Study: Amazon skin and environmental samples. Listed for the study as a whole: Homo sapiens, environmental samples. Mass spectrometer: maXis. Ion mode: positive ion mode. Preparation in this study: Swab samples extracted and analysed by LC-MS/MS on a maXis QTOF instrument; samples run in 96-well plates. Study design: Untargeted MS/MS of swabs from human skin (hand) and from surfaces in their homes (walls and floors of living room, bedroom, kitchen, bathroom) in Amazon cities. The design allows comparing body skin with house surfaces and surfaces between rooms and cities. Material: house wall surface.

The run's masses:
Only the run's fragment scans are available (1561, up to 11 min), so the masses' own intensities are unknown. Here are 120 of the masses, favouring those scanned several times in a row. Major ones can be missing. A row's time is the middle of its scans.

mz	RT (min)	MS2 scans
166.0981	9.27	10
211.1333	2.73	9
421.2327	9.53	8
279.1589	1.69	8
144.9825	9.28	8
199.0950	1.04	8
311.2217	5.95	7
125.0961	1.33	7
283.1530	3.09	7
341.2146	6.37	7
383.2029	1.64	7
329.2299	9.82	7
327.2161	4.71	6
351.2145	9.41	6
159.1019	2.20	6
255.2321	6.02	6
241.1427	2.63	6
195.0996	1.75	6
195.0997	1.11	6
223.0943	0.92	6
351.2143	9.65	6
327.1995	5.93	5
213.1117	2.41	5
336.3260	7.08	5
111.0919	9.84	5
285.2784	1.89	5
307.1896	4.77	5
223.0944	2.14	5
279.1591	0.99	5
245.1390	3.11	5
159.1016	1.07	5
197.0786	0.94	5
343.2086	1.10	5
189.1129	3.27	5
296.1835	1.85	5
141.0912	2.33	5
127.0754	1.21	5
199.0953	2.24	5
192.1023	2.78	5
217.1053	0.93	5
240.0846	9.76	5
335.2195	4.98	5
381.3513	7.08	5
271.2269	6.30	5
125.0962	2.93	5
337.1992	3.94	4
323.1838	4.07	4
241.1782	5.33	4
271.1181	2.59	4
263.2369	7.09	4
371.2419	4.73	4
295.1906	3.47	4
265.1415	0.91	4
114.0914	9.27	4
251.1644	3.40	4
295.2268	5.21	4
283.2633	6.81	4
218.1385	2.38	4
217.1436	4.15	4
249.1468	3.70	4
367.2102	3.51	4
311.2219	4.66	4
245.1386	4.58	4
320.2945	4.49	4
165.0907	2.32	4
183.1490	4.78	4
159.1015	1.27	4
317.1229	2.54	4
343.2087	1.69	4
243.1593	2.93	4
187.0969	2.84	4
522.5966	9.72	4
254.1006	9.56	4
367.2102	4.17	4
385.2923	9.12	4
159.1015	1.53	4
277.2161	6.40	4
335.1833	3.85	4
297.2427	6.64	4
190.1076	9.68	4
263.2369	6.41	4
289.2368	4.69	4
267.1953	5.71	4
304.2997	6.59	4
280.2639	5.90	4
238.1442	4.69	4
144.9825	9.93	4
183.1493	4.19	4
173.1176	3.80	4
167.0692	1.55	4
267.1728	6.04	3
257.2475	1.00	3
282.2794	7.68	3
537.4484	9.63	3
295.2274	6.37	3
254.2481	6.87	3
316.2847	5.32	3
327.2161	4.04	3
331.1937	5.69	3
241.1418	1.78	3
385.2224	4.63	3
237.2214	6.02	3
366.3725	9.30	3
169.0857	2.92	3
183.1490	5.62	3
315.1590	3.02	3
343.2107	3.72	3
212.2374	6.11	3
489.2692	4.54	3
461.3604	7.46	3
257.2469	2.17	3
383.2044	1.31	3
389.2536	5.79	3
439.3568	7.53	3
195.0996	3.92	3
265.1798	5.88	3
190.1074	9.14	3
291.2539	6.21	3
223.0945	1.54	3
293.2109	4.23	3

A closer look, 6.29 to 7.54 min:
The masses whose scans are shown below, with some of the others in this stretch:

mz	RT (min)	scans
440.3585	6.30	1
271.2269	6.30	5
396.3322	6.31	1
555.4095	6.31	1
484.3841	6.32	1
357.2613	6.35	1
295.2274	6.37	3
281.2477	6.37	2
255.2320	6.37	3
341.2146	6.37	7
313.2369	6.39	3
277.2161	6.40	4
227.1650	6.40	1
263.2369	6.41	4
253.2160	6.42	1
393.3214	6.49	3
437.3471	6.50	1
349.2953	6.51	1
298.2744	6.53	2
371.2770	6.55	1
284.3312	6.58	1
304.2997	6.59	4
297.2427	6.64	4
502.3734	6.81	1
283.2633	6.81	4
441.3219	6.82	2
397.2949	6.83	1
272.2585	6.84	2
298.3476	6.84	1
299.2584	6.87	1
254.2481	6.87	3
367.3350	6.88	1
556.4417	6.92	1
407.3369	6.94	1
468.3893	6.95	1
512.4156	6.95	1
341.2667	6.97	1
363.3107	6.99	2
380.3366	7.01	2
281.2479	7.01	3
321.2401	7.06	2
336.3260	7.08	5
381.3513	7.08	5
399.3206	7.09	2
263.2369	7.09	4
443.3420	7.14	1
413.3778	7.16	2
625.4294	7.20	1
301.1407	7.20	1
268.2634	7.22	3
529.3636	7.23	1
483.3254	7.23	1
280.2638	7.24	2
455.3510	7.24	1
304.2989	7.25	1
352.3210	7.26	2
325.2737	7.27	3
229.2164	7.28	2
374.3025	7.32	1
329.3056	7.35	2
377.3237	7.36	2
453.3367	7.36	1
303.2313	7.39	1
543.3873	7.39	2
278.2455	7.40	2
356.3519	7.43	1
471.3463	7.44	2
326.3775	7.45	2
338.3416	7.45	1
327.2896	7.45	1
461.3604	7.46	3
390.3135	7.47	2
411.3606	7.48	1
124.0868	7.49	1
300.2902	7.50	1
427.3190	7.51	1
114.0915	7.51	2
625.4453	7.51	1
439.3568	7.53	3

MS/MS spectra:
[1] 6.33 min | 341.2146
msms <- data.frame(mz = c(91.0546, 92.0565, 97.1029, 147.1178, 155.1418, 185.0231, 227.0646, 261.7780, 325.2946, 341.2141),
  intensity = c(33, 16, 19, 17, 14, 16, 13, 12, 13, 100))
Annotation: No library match. No confident formula. Small ions: 147.1178 C11H15+, 91.0546 C7H7+.

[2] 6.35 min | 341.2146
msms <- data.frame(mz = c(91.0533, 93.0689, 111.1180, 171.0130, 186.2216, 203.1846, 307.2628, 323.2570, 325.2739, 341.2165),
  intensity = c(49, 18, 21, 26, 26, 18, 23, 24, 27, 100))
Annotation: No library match. No confident formula.

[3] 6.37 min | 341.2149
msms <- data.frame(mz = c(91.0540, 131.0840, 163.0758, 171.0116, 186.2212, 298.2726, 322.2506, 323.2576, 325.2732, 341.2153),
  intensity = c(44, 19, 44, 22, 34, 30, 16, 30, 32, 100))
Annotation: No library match. No confident formula. Small ions: 91.0540 C7H7+.

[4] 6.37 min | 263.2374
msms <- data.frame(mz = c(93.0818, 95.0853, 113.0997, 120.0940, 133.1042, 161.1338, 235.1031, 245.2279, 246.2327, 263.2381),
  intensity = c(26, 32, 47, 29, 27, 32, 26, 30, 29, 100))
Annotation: Tentative composition C18H31O+. Some main peaks are unassigned, so the spectrum may be mixed.

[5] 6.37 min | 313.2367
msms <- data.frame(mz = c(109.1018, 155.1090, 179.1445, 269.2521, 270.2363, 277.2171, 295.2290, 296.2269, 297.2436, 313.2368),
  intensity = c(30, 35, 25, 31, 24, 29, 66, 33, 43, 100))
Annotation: Tentative composition C18H33O4+.

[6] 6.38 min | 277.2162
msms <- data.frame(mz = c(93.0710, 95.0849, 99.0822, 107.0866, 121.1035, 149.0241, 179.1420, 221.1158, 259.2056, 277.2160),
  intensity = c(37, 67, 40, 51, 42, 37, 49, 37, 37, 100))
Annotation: The ion is C18H29O2+.

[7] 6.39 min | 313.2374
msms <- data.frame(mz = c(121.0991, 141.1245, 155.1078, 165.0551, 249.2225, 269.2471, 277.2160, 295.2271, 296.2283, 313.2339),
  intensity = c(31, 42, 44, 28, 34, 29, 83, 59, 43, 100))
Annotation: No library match. No confident formula. Precursor loses H2O to 295.2271, 2 H2O to 277.2160, CO2 to 269.2471.

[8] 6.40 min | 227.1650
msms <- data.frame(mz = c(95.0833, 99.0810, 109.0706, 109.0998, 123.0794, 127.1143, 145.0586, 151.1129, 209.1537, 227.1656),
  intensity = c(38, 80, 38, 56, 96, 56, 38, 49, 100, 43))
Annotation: The ion is C13H23O3+.

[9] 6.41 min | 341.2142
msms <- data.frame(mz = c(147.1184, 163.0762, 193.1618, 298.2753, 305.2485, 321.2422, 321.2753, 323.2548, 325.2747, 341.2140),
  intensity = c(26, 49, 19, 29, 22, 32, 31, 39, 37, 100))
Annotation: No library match. No confident formula.

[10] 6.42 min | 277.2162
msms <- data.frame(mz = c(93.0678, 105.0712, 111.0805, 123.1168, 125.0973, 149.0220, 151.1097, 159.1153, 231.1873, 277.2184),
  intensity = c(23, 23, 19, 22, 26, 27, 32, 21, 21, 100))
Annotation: The ion is C18H29O2+. Some main peaks are unassigned, so the spectrum may be mixed.

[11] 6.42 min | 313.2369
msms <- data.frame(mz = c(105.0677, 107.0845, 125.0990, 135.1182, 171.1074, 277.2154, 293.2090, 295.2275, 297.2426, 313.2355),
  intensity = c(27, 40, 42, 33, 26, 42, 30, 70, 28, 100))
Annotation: The ion is C18H33O4+.

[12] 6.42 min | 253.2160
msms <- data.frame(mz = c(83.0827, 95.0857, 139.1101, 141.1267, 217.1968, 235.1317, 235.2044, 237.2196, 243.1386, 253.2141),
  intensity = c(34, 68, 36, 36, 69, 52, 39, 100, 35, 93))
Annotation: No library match. No confident formula. Precursor loses H2O to 235.2044. Small ions: 95.0857 C7H11+.

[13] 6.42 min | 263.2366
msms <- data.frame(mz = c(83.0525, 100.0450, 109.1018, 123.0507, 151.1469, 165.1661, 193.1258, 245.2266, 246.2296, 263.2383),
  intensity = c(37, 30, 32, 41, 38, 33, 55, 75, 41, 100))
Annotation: Tentative composition C18H31O+. Some main peaks are unassigned, so the spectrum may be mixed.

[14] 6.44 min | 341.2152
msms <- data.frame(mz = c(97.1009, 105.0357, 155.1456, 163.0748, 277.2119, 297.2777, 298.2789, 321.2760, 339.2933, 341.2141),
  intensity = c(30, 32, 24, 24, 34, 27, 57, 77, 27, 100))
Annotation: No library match. No confident formula. Small ions: 97.1009 C7H13+.

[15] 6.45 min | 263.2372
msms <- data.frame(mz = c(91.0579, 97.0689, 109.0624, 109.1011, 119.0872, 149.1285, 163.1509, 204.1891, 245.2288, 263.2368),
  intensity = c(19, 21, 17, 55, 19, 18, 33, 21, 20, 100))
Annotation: The ion is C18H31O+. Some main peaks are unassigned, so the spectrum may be mixed.

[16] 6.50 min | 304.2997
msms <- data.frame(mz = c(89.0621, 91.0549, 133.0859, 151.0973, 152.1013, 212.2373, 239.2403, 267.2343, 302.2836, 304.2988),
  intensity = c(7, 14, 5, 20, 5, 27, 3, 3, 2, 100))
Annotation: The ion is C21H38N+.

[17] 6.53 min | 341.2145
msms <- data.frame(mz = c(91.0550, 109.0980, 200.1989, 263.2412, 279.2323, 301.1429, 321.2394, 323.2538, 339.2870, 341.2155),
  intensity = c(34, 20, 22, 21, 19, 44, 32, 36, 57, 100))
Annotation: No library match. No confident formula. Small ions: 91.0550 C7H7+.

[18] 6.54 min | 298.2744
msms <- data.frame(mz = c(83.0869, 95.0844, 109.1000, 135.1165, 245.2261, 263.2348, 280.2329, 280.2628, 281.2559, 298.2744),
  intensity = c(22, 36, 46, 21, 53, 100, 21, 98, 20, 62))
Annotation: The ion is C18H36NO2+. This ion alone may not settle the call.

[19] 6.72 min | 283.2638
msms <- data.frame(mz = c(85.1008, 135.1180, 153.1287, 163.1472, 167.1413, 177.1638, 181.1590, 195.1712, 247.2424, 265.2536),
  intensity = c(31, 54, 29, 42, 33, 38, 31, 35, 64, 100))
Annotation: Likely the lipid FA 18:1 (C18H34O2, [M+H]+).
Fragment ions: 85.1008 C6H13+; 181.1590 C12H21O+; 247.2424 C18H31+ (2 H2O lost); 265.2536 C18H33O+ (H2O lost)

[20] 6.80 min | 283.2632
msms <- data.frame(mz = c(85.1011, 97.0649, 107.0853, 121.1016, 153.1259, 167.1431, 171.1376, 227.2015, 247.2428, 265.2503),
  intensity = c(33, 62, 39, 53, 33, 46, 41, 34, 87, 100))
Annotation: The ion is C18H35O2+.
Fragment ions: 85.1011 C6H13+; 97.0649 C6H9O+; 107.0853 C8H11+; 121.1016 C9H13+; 167.1431 C11H19O+; 171.1376 C10H19O2+; 227.2015 C14H27O2+ (C4H8 lost); 247.2428 C18H31+ (2 H2O lost)

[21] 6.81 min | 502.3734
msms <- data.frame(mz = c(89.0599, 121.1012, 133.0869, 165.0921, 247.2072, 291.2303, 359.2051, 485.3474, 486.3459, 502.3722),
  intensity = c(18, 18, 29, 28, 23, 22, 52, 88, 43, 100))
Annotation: Tentative composition C27H52NO7+.
Possible structures for C27H48O7 [M+NH4]+ (probability): CCCCCCCCCc1ccc(OCCOCCOCCOCCOCCOCCO)cc1: 0.38; CCCCCCCCCc1ccccc1OCCOCCOCCOCCOCCOCCO: 0.11; none of these: 0.51
Fragment ions: 121.1012 C9H13+; 165.0921 C10H13O2+; 247.2072 C17H27O+; 359.2051 C18H31O7+; 485.3474 C27H49O7+ (NH3 lost); 502.3722 C27H52NO7+ (precursor)

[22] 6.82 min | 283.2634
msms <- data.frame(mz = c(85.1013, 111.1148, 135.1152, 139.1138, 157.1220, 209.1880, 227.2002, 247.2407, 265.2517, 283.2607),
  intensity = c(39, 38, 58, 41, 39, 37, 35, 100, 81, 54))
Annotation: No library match. No confident formula. Precursor loses H2O to 265.2517, 2 H2O to 247.2407, C4H8 to 227.2002. Small ions: 85.1013 C6H13+.

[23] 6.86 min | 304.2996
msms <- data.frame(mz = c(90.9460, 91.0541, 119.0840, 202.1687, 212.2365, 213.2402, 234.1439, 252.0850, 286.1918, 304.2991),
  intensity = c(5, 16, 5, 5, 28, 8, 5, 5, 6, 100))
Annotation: The ion is C21H38N+.

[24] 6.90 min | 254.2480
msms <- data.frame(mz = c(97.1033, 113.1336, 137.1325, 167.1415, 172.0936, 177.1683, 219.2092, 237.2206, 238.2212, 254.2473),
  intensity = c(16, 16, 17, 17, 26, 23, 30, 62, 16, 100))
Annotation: The ion is C16H32NO+.

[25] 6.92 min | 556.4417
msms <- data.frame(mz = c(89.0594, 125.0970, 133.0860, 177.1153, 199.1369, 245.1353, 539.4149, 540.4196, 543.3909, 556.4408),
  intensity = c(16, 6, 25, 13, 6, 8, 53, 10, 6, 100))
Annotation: Tentative composition C28H62NO9+.
Fragment ions: 89.0594 C4H9O2+; 125.0970 C8H13O+; 133.0860 C6H13O3+; 177.1153 C11H15NO+•; 539.4149 C28H59O9+ (NH3 lost); 556.4408 C28H62NO9+ (precursor)

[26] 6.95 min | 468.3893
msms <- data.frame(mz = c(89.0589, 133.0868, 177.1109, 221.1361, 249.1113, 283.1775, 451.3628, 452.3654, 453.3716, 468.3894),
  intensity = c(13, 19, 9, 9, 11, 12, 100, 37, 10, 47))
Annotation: Tentative composition C24H54NO7+. This ion alone may not settle the call.
Fragment ions: 451.3628 C24H51O7+ (NH3 lost); 468.3894 C24H54NO7+ (precursor)

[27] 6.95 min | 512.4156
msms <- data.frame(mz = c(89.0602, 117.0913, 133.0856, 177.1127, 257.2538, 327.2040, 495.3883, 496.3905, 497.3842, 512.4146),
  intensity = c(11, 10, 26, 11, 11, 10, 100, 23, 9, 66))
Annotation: Tentative composition C26H58NO8+. A better scan would help confirm this.
Possible structures for C26H54O8 [M+NH4]+ (probability): Dodecylheptaglycol, CCCCCCCCCCCCOCCOCCOCCOCCOCCOCCOCCO: 0.24; CCCCCCOCCOCCOCCOCCOCCOCCOCCOCCCCCC: 0.03; none of these: 0.73
Fragment ions: 89.0602 C4H9O2+; 117.0913 C6H13O2+; 133.0856 C6H13O3+; 177.1127 C8H17O4+; 495.3883 C26H55O8+ (NH3 lost); 512.4146 C26H58NO8+ (precursor)

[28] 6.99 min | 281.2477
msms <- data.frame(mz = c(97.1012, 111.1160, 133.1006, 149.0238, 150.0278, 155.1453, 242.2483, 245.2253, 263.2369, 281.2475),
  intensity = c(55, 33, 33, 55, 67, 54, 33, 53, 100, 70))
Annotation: The ion is C18H33O2+.

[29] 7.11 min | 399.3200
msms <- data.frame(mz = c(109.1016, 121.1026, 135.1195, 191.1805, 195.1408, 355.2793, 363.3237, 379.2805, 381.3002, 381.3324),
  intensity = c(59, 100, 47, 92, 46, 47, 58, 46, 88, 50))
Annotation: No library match. No confident formula. Small ions: 109.1016 C8H13+.

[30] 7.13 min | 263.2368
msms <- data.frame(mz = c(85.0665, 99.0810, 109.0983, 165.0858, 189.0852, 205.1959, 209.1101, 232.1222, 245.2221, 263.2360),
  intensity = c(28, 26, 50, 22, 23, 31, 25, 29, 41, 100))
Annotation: Tentative composition C18H31O+. Some main peaks are unassigned, so the spectrum may be mixed.

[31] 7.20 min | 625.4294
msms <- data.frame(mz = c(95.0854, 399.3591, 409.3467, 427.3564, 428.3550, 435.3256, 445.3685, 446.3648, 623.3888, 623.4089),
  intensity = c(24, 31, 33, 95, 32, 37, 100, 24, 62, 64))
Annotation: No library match. No confident formula. Small ions: 95.0854 C7H11+.

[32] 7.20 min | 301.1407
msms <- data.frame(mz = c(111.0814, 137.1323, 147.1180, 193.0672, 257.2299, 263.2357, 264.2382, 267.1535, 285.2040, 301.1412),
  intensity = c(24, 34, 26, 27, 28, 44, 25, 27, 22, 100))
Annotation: Tentative composition C16H22NaO4+. A better scan would help confirm this. Some main peaks are unassigned, so the spectrum may be mixed.

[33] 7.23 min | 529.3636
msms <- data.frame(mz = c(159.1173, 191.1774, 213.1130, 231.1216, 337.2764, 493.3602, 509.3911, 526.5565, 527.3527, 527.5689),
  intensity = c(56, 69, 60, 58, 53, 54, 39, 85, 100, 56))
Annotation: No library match. No confident formula. Small ions: 159.1173 C12H15+.

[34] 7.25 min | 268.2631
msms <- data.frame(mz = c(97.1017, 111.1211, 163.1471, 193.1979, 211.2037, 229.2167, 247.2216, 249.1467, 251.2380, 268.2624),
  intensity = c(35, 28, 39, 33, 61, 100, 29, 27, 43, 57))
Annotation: Tentative composition C17H34NO+. Some main peaks are unassigned, so the spectrum may be mixed.

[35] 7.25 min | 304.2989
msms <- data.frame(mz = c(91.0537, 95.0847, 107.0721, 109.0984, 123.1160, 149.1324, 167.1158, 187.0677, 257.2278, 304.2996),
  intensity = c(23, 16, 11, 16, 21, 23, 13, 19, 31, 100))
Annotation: The ion is C21H38N+. A better scan would help confirm this.

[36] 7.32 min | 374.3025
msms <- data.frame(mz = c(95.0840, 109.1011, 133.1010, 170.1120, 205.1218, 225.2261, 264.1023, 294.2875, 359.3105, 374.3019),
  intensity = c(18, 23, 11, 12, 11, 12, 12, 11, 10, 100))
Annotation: The ion is C22H41NNaO2+. This ion alone may not settle the call.

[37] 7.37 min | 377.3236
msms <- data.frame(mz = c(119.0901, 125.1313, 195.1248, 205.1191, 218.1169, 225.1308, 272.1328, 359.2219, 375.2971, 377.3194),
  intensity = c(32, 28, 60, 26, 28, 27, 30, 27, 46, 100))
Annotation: Tentative composition C28H41+. A better scan would help confirm this. Some main peaks are unassigned, so the spectrum may be mixed.

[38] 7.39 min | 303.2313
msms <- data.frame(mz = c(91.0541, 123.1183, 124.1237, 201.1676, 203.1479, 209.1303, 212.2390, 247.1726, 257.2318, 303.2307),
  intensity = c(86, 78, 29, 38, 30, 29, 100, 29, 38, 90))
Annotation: Tentative composition C20H31O2+. Some main peaks are unassigned, so the spectrum may be mixed.

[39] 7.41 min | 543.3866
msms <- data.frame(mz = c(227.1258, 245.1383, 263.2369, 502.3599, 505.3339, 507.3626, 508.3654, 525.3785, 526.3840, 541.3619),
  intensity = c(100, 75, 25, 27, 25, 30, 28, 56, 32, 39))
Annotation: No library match. No confident formula. Precursor loses 2 H2O to 507.3626.

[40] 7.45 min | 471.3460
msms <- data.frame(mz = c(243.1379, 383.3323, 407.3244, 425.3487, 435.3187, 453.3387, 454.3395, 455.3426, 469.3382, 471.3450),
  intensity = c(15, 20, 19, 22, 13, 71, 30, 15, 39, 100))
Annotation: The ion is C30H47O4+.

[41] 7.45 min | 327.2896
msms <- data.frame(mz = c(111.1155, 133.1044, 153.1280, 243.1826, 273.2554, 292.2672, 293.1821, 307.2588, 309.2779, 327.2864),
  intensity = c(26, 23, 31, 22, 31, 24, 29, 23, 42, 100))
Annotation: The ion is C20H39O3+.

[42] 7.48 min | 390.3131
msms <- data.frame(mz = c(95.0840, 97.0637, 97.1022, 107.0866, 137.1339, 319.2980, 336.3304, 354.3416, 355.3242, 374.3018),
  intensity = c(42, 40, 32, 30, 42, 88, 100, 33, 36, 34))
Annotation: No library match. No confident formula. Small ions: 107.0866 C8H11+, 97.1022 C7H13+.

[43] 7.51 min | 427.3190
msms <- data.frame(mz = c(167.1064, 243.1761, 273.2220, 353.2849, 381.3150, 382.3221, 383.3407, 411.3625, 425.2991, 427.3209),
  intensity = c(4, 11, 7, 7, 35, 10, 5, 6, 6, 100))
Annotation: Tentative composition C28H43O3+. A better scan would help confirm this.
Fragment ions: 167.1064 C10H15O2+; 273.2220 C19H29O+; 353.2849 C25H37O+ (C3H6O2 lost); 381.3150 C27H41O+ (CH2O2 lost); 382.3221 C27H42O+•; 427.3209 C28H43O3+ (precursor)

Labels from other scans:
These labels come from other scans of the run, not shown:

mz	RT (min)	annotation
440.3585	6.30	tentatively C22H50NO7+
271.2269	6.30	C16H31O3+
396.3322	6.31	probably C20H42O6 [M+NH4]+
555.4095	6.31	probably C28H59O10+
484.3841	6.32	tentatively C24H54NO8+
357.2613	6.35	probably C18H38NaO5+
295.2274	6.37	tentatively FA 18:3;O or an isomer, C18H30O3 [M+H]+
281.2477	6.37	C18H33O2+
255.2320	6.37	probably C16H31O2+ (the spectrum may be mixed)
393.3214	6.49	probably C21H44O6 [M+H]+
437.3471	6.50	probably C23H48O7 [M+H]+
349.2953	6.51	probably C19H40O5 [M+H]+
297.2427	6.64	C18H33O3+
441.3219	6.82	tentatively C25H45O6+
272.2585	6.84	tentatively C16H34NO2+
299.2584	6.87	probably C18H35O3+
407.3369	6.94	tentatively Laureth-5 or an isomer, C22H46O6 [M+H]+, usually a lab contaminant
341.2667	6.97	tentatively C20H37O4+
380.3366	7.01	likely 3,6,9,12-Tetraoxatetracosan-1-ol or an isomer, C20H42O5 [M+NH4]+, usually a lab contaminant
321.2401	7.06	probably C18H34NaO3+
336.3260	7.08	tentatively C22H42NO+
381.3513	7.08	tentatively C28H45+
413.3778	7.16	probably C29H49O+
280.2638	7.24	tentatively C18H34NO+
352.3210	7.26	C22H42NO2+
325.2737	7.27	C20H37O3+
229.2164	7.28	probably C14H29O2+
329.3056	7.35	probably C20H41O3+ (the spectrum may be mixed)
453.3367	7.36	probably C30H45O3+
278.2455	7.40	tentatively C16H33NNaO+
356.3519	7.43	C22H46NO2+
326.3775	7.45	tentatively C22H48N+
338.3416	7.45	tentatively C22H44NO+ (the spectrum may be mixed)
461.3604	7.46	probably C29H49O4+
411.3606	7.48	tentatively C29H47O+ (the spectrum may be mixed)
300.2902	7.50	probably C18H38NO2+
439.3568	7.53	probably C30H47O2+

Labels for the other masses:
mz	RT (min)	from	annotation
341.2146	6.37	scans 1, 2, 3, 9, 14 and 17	not assigned
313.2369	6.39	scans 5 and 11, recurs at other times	tentatively C18H33O4+ (perhaps background, or a peak's tail)
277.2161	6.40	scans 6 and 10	probably C18H29O2+
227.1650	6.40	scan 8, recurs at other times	probably C13H23O3+ (perhaps background, or a peak's tail)
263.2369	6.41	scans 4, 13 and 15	tentatively C18H31O+ (the spectrum may be mixed)
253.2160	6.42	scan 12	not assigned
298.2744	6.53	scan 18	probably C18H36NO2+
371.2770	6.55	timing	probably [M+Na]+ of the molecule that gives 349.2953 (C19H40O5)
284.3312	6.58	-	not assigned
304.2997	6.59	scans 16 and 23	probably C21H38N+
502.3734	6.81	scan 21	tentatively C27H52NO7+
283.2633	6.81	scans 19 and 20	likely FA 18:1, C18H34O2 [M+H]+
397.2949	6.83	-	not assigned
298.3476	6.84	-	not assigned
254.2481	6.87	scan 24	probably C16H32NO+
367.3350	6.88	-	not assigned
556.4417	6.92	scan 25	tentatively C28H62NO9+
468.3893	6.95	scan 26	tentatively C24H54NO7+
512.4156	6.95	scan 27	tentatively C26H58NO8+
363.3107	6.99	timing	probably [M+H]+ of the molecule that gives 380.3366 (likely 3,6,9,12-Tetraoxatetracosan-1-ol or an isomer), usually a lab contaminant
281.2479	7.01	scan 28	probably C18H33O2+
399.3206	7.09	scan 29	not assigned
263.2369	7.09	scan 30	tentatively C18H31O+ (the spectrum may be mixed)
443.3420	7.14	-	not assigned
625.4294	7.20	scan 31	not assigned
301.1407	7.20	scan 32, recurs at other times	tentatively C16H22NaO4+ (the spectrum may be mixed) (perhaps background, or a peak's tail)
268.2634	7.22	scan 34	tentatively C17H34NO+ (the spectrum may be mixed)
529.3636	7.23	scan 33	not assigned
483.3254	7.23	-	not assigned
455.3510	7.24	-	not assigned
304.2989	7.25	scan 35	probably C21H38N+
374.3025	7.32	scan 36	probably C22H41NNaO2+
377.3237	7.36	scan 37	tentatively C28H41+ (the spectrum may be mixed)
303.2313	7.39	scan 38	tentatively C20H31O2+ (the spectrum may be mixed)
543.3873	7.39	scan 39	not assigned
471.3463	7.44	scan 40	probably C30H47O4+
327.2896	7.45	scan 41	probably C20H39O3+
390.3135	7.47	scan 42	not assigned
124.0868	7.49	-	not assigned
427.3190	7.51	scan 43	tentatively C28H43O3+
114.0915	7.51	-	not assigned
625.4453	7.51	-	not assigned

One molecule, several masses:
- At 6.51 min, 2 masses probably come from one molecule, C19H40O5: 349.2953 [M+H]+ and 371.2770 [M+Na]+.
- At 7.01 min, 2 masses probably come from one molecule, likely 3,6,9,12-Tetraoxatetracosan-1-ol or an isomer (C20H42O5), usually a lab contaminant: 380.3366 [M+NH4]+ and 363.3107 [M+H]+.